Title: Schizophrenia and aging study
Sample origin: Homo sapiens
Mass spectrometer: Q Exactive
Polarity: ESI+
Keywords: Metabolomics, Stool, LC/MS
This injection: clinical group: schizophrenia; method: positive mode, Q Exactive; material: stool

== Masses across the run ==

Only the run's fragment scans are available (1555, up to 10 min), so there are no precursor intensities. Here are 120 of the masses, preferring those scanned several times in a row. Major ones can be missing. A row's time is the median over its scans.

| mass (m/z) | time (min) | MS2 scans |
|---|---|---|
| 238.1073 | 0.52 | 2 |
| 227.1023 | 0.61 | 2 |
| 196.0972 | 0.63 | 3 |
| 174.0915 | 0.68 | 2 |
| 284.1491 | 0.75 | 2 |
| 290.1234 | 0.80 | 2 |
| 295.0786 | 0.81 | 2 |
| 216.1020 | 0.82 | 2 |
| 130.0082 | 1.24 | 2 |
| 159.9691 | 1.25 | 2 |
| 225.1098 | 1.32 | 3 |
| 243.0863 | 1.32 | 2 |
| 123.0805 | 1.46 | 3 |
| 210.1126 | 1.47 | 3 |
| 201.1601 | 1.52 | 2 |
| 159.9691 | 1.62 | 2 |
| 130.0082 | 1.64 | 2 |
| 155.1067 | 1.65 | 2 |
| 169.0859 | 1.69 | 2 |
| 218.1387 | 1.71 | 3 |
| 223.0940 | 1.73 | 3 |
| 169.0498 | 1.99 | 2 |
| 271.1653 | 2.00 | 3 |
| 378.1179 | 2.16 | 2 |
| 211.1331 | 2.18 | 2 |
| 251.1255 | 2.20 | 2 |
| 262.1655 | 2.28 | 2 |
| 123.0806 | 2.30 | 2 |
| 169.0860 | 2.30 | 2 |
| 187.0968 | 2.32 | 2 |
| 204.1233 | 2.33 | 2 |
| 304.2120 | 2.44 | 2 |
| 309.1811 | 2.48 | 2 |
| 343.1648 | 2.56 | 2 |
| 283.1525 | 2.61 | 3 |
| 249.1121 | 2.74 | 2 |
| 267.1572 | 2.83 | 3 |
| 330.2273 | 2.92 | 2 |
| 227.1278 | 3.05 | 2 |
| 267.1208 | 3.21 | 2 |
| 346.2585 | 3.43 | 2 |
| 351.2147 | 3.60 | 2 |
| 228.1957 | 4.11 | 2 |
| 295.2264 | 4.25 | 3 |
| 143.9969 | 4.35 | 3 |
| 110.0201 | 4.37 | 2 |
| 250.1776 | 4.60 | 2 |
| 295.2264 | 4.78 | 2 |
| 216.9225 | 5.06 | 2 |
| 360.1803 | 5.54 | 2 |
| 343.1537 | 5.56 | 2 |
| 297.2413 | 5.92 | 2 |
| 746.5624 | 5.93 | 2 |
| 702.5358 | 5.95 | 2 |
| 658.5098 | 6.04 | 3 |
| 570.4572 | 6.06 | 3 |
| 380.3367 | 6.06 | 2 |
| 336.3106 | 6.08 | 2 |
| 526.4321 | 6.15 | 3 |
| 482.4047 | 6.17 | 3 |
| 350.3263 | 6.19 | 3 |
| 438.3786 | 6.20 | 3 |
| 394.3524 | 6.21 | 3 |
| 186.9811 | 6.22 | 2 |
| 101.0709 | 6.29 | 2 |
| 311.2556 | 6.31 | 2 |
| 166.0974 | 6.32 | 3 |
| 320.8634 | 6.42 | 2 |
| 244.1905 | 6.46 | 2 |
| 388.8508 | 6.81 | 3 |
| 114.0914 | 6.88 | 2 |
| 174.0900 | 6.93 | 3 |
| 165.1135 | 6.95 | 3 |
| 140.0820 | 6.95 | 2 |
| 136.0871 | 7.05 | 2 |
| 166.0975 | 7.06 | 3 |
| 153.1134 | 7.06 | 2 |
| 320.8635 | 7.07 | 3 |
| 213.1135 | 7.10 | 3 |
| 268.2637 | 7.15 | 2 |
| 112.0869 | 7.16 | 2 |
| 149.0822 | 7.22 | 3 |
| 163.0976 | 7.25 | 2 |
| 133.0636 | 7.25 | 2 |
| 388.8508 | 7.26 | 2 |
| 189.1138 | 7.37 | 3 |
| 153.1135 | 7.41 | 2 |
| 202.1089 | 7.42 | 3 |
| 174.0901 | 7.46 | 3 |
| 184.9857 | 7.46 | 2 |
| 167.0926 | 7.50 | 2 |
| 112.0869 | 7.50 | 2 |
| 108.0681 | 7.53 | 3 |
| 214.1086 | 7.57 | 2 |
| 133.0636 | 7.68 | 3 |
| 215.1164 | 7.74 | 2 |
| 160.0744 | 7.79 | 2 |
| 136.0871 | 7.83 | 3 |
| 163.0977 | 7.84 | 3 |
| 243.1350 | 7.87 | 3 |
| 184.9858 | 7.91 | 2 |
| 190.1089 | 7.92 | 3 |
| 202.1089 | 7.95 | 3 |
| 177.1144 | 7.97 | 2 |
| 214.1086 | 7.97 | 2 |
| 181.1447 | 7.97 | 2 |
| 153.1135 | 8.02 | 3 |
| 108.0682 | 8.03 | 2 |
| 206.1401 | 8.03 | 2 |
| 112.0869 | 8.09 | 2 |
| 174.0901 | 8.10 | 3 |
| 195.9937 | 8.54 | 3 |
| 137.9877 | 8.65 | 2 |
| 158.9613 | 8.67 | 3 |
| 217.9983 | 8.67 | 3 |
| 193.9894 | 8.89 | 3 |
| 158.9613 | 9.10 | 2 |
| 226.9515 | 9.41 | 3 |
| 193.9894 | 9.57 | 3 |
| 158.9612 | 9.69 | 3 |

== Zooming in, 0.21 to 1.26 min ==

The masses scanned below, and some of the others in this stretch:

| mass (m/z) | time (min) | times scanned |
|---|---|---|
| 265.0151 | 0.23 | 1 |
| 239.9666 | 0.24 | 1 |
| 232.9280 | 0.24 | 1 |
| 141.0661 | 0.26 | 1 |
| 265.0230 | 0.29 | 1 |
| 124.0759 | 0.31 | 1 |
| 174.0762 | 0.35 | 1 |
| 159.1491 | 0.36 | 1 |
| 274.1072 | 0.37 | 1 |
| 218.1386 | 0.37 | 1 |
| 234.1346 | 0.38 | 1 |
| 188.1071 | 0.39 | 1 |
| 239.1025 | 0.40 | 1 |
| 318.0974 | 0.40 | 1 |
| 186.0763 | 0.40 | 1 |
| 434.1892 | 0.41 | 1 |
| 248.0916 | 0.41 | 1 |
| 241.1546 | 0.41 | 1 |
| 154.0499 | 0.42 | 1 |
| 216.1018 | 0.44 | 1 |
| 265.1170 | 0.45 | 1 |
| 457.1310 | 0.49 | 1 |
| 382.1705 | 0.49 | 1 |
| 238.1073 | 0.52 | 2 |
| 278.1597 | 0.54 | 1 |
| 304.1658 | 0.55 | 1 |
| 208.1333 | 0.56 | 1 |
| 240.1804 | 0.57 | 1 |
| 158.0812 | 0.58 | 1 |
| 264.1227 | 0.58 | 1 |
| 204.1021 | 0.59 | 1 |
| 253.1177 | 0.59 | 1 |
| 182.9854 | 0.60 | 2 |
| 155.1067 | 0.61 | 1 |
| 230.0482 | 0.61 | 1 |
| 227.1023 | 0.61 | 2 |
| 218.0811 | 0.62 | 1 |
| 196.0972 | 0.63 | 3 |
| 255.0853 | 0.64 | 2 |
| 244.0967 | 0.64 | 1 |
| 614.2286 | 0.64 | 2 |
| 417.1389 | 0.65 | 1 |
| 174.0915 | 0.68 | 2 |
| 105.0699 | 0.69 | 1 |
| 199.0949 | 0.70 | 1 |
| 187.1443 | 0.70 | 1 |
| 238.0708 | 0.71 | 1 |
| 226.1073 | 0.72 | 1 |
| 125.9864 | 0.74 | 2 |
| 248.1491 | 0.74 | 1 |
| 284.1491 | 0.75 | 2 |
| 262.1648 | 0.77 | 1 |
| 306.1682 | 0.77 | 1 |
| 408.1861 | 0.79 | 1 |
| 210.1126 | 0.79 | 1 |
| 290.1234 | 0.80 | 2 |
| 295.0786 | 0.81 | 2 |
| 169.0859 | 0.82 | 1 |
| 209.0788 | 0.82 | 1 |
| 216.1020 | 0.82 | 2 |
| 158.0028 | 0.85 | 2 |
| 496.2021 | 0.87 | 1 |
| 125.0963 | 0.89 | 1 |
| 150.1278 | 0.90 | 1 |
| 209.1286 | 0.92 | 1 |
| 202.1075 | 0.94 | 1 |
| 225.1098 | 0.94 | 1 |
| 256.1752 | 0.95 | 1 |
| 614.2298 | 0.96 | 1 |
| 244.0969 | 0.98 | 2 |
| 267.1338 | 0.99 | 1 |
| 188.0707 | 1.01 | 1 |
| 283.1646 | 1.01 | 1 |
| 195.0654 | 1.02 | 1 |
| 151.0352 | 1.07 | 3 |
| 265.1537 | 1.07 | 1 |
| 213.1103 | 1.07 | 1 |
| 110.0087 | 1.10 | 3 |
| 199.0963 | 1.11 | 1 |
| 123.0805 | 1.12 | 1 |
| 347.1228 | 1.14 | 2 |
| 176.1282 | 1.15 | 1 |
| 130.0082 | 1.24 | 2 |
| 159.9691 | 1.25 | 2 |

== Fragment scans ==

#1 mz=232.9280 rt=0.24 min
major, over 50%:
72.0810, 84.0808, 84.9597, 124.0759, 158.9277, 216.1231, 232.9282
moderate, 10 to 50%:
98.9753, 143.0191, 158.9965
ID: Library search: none. No confident formula. Losses from the precursor: C2H2O3 to 158.9277.

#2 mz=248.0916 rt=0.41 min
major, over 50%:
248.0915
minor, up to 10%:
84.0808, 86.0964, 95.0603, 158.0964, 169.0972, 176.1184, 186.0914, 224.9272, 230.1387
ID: Best ion formula, uncertain: C13H14NO4+. This scan alone may not settle the call.

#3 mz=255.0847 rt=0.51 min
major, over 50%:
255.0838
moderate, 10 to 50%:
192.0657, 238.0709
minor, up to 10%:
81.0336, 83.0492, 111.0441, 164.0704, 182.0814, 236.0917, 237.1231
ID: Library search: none. No confident formula. Fragments with one fitting formula: 111.0441 C6H7O2+, 83.0492 C5H7O+, 81.0336 C5H5O+.

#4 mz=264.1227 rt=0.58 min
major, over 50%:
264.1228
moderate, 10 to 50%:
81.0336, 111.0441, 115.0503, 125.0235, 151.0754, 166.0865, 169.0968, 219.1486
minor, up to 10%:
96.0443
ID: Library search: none. No confident formula. Fragments with one fitting formula: 125.0235 C6H5O3+, 115.0503 C4H7N2O2+, 111.0441 C6H7O2+, 96.0443 C5H6NO+, 81.0336 C5H5O+.

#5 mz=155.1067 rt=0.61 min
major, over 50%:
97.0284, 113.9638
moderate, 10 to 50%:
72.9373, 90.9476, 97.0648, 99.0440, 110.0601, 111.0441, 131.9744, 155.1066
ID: The ion is C9H15O2+. This scan alone may not settle the call. Some main peaks are unassigned, so the spectrum may be mixed.

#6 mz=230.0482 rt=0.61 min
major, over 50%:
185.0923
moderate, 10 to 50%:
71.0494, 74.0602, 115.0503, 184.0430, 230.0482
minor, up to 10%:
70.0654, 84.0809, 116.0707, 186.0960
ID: Best ion formula, uncertain: C9H12NO4S+. The call may need more than this one scan. Some main peaks are unassigned, so the spectrum may be mixed.

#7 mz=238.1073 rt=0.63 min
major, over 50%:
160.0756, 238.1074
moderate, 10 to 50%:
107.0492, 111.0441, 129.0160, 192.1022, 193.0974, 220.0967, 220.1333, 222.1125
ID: Ion C12H16NO4+, likely [M+H]+ of C12H15NO4; structure open.
Fragment ions:
  m/z 107.0492 C7H7O+
  m/z 111.0441 C6H7O2+
  m/z 160.0756 C10H10NO+
  m/z 192.1022 C11H14NO2+
  m/z 220.0967 C12H14NO3+
  m/z 238.1074 precursor

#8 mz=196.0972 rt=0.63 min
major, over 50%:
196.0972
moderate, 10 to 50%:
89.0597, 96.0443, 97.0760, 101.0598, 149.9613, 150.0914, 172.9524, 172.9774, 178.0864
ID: Best ion formula, uncertain: C10H14NO3+.
Fragment ions:
  m/z 89.0597 C4H9O2+
  m/z 96.0443 C5H6NO+
  m/z 101.0598 C5H9O2+
  m/z 150.0914 C9H12NO+
  m/z 178.0864 C10H12NO2+
  m/z 196.0972 precursor

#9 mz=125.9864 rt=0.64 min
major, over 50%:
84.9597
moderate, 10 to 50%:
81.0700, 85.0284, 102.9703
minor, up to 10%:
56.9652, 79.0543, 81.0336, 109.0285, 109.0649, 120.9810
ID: Reads as calcium adduct ion (CaC3H4NO2+).

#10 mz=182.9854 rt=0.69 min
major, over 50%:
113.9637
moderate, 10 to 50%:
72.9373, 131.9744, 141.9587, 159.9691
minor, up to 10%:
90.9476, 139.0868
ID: Likely inorganic or metal-containing ion.

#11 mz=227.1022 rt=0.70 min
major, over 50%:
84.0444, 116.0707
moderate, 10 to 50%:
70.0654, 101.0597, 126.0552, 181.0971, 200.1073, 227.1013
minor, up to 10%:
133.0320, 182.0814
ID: Ion C10H15N2O4+, likely [M+H]+ of C10H14N2O4; structure open. Class: Carboxylic acids and derivatives.
Fragment ions:
  m/z 70.0654 C4H8N+
  m/z 84.0444 C4H6NO+
  m/z 101.0597 C5H9O2+
  m/z 116.0707 C5H10NO2+
  m/z 126.0552 C6H8NO2+
  m/z 181.0971 C9H13N2O2+
  m/z 182.0814 C9H12NO3+
  m/z 227.1013 precursor
Structure candidates for C10H14N2O4 [M+H]+, most likely first:
  PyroGlu-Pro, O=C1CCC(C(=O)N2CCCC2C(=O)O)N1 (0.20)
  O=C(O)C1CCC(=O)N1C(=O)C1CCCN1 (0.06)
  none of these (0.74)

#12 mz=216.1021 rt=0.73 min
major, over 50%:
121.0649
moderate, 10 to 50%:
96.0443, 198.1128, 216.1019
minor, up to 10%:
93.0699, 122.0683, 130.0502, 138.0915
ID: Best ion formula, uncertain: C13H14NO2+.
Fragment ions:
  m/z 96.0443 C5H6NO+
  m/z 121.0649 C8H9O+
  m/z 216.1019 precursor

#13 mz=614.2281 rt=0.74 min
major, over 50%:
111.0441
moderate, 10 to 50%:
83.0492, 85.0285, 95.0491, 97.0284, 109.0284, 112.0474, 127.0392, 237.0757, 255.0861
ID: Ion C24H40NO17+, likely [M+NH4]+ of C24H36O17; structure open.
Fragment ions:
  m/z 83.0492 C5H7O+
  m/z 85.0285 C4H5O2+
  m/z 95.0491 C6H7O+
  m/z 97.0284 C5H5O2+
  m/z 109.0284 C6H5O2+
  m/z 111.0441 C6H7O2+
  m/z 127.0392 C6H7O3+
  m/z 237.0757 C12H13O5+
  m/z 255.0861 C12H15O6+

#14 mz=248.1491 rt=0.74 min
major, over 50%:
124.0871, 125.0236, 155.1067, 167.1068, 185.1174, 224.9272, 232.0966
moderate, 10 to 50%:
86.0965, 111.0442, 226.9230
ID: Ion C11H22NO5+, likely [M+H]+ of C11H21NO5; structure open. This scan alone may not settle the call.
Fragment ions:
  m/z 86.0965 C5H12N+
  m/z 111.0442 C6H7O2+
  m/z 125.0236 C6H5O3+
  m/z 155.1067 C9H15O2+
  m/z 167.1068 C10H15O2+
  m/z 185.1174 C10H17O3+

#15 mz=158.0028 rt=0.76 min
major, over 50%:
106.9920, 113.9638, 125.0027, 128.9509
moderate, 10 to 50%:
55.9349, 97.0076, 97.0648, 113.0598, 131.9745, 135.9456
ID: Reads as iron adduct ion (FeC5H10O2+).

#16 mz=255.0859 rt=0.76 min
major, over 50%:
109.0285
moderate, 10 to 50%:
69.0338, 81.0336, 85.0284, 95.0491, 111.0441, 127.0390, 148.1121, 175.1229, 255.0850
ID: The ion is C12H15O6+.
Fragment ions:
  m/z 69.0338 C4H5O+
  m/z 81.0336 C5H5O+
  m/z 85.0284 C4H5O2+
  m/z 95.0491 C6H7O+
  m/z 109.0285 C6H5O2+
  m/z 111.0441 C6H7O2+
  m/z 127.0390 C6H7O3+
  m/z 255.0850 precursor

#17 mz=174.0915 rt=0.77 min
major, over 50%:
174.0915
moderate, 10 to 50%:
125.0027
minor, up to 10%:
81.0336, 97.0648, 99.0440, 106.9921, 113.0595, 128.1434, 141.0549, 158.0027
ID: Best ion formula, uncertain: C11H12NO+.

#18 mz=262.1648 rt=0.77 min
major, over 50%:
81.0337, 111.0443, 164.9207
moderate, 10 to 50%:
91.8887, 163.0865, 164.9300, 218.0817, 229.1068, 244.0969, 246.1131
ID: Best ion formula, uncertain: C12H24NO5+.

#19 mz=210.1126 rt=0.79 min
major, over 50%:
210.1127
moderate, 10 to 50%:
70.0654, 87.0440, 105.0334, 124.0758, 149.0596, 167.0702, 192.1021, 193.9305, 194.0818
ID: Ion C11H16NO3+, likely [M+H]+ of C11H15NO3; structure open.
Fragment ions:
  m/z 70.0654 C4H8N+
  m/z 87.0440 C4H7O2+
  m/z 105.0334 C7H5O+
  m/z 124.0758 C7H10NO+
  m/z 149.0596 C9H9O2+
  m/z 167.0702 C9H11O3+
  m/z 192.1021 C11H14NO2+
  m/z 194.0818 C10H12NO3+
  m/z 210.1127 precursor
Structure candidates for C11H15NO3 [M+H]+, most likely first:
  N,N-bis(2-hydroxyethyl)benzamide, O=C(c1ccccc1)N(CCO)CCO (0.32)
  4-(4-methoxyanilino)butanoic acid, COc1ccc(NCCCC(=O)O)cc1 (0.05)
  none of these (0.63)

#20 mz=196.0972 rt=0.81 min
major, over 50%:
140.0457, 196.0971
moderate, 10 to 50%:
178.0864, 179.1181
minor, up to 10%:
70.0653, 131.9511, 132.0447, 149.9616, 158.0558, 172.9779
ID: Ion C10H14NO3+, likely [M+H]+ of C10H13NO3; structure open.

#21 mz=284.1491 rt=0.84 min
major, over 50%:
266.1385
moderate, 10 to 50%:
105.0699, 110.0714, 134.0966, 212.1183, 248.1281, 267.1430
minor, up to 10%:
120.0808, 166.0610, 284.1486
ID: Ion C14H22NO5+, likely [M+H]+ of C14H21NO5; structure open.
Fragment ions:
  m/z 105.0699 C8H9+
  m/z 120.0808 C8H10N+
  m/z 134.0966 C9H12N+
  m/z 248.1281 C14H18NO3+
  m/z 266.1385 C14H20NO4+
  m/z 284.1486 precursor

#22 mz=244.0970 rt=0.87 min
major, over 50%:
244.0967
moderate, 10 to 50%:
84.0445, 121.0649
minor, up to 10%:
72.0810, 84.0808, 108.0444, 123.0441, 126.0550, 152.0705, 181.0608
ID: Best ion formula, uncertain: C14H14NO3+. This scan alone may not settle the call.
Fragment ions:
  m/z 84.0445 C4H6NO+
  m/z 108.0444 C6H6NO+
  m/z 121.0649 C8H9O+
  m/z 123.0441 C7H7O2+
  m/z 126.0550 C6H8NO2+
  m/z 152.0705 C8H10NO2+
  m/z 244.0967 precursor

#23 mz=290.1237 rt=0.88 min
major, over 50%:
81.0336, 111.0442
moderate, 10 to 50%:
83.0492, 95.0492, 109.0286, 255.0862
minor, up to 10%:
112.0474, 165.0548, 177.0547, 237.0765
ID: Ion C12H20NO7+, likely [M+NH4]+ of C12H16O7; structure open.
Fragment ions:
  m/z 81.0336 C5H5O+
  m/z 83.0492 C5H7O+
  m/z 95.0492 C6H7O+
  m/z 109.0286 C6H5O2+
  m/z 111.0442 C6H7O2+
  m/z 165.0548 C9H9O3+
  m/z 177.0547 C10H9O3+
  m/z 237.0765 C12H13O5+
  m/z 255.0862 C12H15O6+

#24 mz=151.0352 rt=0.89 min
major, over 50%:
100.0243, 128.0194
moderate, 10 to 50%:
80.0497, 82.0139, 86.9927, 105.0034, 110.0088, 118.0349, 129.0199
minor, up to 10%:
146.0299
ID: Reads as magnesium adduct ion (MgC5H7N2O2+).

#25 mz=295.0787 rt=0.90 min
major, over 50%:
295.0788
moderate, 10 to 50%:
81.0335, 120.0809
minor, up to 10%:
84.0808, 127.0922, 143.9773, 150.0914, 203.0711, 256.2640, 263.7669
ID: Comes out with scan 23, and the two masses fit one molecule, C12H16O7, as [M+NH4]+ there and [M+Na]+ here. Going by this scan only: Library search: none. No confident formula. Fragments with one fitting formula: 120.0809 C8H10N+, 84.0808 C5H10N+, 81.0335 C5H5O+. Often a marker: 120.0809 (phenylalanine immonium), 84.0808 (lysine or pipecolate immonium); isomers are possible.

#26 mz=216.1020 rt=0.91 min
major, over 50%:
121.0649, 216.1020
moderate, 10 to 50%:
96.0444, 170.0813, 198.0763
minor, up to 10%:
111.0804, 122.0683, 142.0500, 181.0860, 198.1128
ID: Ion C13H14NO2+, likely [M+H]+ of C13H13NO2; structure open.
Fragment ions:
  m/z 96.0444 C5H6NO+
  m/z 111.0804 C7H11O+
  m/z 121.0649 C8H9O+
  m/z 216.1020 precursor
Structure candidates for C13H13NO2 [M+H]+, most likely first:
  CC12C=CC(=O)N1C(c1ccccc1)CO2 (0.10)
  none of these (0.90)

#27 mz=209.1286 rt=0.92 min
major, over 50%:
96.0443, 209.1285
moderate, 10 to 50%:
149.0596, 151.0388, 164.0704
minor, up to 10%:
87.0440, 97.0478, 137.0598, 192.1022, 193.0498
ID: The ion is C11H17N2O2+.
Fragment ions:
  m/z 87.0440 C4H7O2+
  m/z 96.0443 C5H6NO+
  m/z 137.0598 C8H9O2+
  m/z 149.0596 C9H9O2+
  m/z 164.0704 C9H10NO2+
  m/z 192.1022 C11H14NO2+
  m/z 209.1285 precursor

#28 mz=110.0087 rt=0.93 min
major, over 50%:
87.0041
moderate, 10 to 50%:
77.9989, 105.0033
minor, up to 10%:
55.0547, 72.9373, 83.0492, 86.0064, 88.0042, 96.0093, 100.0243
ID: Reads as magnesium adduct ion (MgC3H4NO2+).

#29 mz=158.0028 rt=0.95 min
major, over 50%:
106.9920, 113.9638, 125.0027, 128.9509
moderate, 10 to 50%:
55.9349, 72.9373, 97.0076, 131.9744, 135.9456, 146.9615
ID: Reads as iron adduct ion (FeC5H10O2+).

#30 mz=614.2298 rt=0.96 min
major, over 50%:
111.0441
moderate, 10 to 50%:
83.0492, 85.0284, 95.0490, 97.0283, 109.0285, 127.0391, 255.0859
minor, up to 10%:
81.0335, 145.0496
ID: Ion C24H40NO17+, likely [M+NH4]+ of C24H36O17; structure open.
Fragment ions:
  m/z 81.0335 C5H5O+
  m/z 83.0492 C5H7O+
  m/z 85.0284 C4H5O2+
  m/z 95.0490 C6H7O+
  m/z 97.0283 C5H5O2+
  m/z 109.0285 C6H5O2+
  m/z 111.0441 C6H7O2+
  m/z 127.0391 C6H7O3+
  m/z 145.0496 C6H9O4+
  m/z 255.0859 C12H15O6+

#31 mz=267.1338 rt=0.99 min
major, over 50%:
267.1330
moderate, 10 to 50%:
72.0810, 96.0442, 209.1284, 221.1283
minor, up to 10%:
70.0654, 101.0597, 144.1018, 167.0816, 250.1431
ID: Ion C13H19N2O4+, likely [M+H]+ of C13H18N2O4; structure open.
Fragment ions:
  m/z 70.0654 C4H8N+
  m/z 72.0810 C4H10N+
  m/z 96.0442 C5H6NO+
  m/z 101.0597 C5H9O2+
  m/z 144.1018 C7H14NO2+
  m/z 167.0816 C8H11N2O2+
  m/z 209.1284 C11H17N2O2+
  m/z 221.1283 C12H17N2O2+
  m/z 267.1330 precursor
Structure candidates for C13H18N2O4 [M+H]+, most likely first:
  3-methyl-2-(2-pyridin-3-yloxypropanoylamino)butanoic acid, CC(Oc1cccnc1)C(=O)NC(C(=O)O)C(C)C (0.06)
  CC(C)C(NC(=O)CCn1cccc1C=O)C(=O)O (0.05)
  none of these (0.89)

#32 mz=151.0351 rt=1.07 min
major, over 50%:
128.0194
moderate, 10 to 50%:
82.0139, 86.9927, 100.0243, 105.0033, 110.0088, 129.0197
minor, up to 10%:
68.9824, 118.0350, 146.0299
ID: Reads as magnesium adduct ion (MgC5H7N2O2+).

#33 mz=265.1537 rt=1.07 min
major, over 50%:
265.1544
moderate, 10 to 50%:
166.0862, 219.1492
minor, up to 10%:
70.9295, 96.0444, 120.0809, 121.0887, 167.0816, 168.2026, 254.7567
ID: Best ion formula, uncertain: C14H21N2O3+. This scan alone may not settle the call.
Fragment ions:
  m/z 96.0444 C5H6NO+
  m/z 120.0809 C8H10N+
  m/z 121.0887 C8H11N+•
  m/z 166.0862 C9H12NO2+
  m/z 167.0816 C8H11N2O2+
  m/z 219.1492 C13H19N2O+
  m/z 265.1544 precursor

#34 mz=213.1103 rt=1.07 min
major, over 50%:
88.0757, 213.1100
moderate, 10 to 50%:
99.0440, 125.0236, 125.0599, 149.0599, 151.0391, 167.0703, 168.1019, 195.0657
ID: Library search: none. No confident formula. Fragments with one fitting formula: 99.0440 C5H7O2+, 88.0757 C4H10NO+.

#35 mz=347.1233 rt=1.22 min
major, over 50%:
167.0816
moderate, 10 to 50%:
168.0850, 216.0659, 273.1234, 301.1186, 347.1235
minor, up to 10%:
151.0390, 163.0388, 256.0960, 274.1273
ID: Ion C17H19N2O6+, likely [M+H]+ of C17H18N2O6; structure open.
Fragment ions:
  m/z 151.0390 C8H7O3+
  m/z 163.0388 C9H7O3+
  m/z 167.0816 C8H11N2O2+
  m/z 216.0659 C12H10NO3+
  m/z 256.0960 C15H14NO3+
  m/z 273.1234 C15H17N2O3+
  m/z 301.1186 C16H17N2O4+
  m/z 347.1235 precursor

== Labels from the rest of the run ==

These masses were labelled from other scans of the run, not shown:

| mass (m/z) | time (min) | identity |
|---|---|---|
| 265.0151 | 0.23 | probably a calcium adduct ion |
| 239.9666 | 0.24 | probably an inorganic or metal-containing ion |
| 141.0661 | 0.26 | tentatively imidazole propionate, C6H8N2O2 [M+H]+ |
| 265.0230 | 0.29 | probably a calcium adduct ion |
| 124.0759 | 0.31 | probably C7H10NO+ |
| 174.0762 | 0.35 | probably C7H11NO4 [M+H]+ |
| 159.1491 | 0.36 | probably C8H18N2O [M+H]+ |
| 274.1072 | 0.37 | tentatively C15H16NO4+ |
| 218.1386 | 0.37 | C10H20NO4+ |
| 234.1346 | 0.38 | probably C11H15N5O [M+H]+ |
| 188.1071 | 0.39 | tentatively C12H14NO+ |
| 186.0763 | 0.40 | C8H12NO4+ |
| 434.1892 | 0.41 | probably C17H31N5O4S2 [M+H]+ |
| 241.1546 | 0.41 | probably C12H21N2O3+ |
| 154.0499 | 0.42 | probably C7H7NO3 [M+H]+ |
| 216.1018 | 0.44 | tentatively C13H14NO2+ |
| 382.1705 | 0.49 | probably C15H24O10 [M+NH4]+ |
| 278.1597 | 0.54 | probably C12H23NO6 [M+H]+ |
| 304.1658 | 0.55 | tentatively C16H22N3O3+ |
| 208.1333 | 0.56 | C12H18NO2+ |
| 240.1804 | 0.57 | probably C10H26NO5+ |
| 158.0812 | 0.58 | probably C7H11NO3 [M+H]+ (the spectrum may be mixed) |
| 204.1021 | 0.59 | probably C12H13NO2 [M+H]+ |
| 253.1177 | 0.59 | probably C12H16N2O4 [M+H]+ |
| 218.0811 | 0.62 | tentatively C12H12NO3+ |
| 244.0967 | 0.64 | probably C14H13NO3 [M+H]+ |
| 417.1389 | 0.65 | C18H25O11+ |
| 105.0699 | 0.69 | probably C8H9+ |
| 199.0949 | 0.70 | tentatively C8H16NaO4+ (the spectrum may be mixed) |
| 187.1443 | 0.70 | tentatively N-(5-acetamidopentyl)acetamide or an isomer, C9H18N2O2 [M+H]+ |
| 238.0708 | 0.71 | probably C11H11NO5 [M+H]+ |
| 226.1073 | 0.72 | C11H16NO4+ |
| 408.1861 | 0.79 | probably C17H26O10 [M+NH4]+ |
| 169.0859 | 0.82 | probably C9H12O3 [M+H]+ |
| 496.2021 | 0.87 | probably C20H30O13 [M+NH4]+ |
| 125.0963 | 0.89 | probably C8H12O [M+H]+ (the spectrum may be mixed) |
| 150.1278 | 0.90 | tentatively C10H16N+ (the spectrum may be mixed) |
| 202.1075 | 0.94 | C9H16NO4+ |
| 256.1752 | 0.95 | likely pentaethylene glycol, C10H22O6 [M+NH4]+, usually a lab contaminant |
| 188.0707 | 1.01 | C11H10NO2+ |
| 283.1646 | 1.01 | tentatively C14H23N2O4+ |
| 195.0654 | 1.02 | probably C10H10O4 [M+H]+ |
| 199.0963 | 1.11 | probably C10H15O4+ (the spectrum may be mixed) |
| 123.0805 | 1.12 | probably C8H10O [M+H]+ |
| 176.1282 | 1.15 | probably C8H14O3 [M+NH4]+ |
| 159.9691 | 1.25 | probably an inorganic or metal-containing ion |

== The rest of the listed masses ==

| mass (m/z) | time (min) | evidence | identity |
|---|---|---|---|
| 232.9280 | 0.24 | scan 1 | unknown |
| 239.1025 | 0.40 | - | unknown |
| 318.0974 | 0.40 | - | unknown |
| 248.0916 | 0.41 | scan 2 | tentatively C13H14NO4+ |
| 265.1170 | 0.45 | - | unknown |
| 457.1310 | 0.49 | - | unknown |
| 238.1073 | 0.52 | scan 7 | probably C12H15NO4 [M+H]+ |
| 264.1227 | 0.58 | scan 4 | unknown |
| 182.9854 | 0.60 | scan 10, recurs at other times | probably an inorganic or metal-containing ion (perhaps background, or a peak's tail) |
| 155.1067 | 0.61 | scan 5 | probably C9H15O2+ (the spectrum may be mixed) |
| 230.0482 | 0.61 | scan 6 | tentatively C9H12NO4S+ (the spectrum may be mixed) |
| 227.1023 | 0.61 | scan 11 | probably C10H14N2O4 [M+H]+ |
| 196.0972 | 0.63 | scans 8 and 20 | probably C10H13NO3 [M+H]+ |
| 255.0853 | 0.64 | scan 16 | C12H15O6+ |
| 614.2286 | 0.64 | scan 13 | probably C24H36O17 [M+NH4]+ |
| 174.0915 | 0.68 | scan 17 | tentatively C11H12NO+ |
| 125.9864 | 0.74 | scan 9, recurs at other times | probably a calcium adduct ion (perhaps background, or a peak's tail) |
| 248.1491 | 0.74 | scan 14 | probably C11H21NO5 [M+H]+ |
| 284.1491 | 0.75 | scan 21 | probably C14H21NO5 [M+H]+ |
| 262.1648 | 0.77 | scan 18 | tentatively C12H24NO5+ |
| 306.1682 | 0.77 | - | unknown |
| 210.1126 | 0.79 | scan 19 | probably C11H15NO3 [M+H]+ |
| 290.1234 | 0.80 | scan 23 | probably C12H16O7 [M+NH4]+ |
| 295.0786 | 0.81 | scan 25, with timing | probably [M+Na]+ of the molecule that gives 290.1234 (C12H16O7) |
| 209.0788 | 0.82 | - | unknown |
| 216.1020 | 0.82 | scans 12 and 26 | probably C13H13NO2 [M+H]+ |
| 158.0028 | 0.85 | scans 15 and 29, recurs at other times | probably an iron adduct ion (perhaps background, or a peak's tail) |
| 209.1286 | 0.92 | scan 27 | C11H17N2O2+ |
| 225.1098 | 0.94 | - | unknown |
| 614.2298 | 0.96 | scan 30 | probably C24H36O17 [M+NH4]+ |
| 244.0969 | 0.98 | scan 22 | tentatively C14H14NO3+ |
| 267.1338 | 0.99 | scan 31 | probably C13H18N2O4 [M+H]+ |
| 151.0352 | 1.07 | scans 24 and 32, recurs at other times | probably a magnesium adduct ion (perhaps background, or a peak's tail) |
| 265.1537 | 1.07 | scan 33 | tentatively C14H21N2O3+ |
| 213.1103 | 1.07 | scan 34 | unknown |
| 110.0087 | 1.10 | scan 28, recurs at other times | probably a magnesium adduct ion (perhaps background, or a peak's tail) |
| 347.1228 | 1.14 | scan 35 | probably C17H18N2O6 [M+H]+ |
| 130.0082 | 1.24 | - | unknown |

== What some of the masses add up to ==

- At 0.80 min, 2 masses probably come from one molecule, C12H16O7: 290.1234 [M+NH4]+ and 295.0786 [M+Na]+.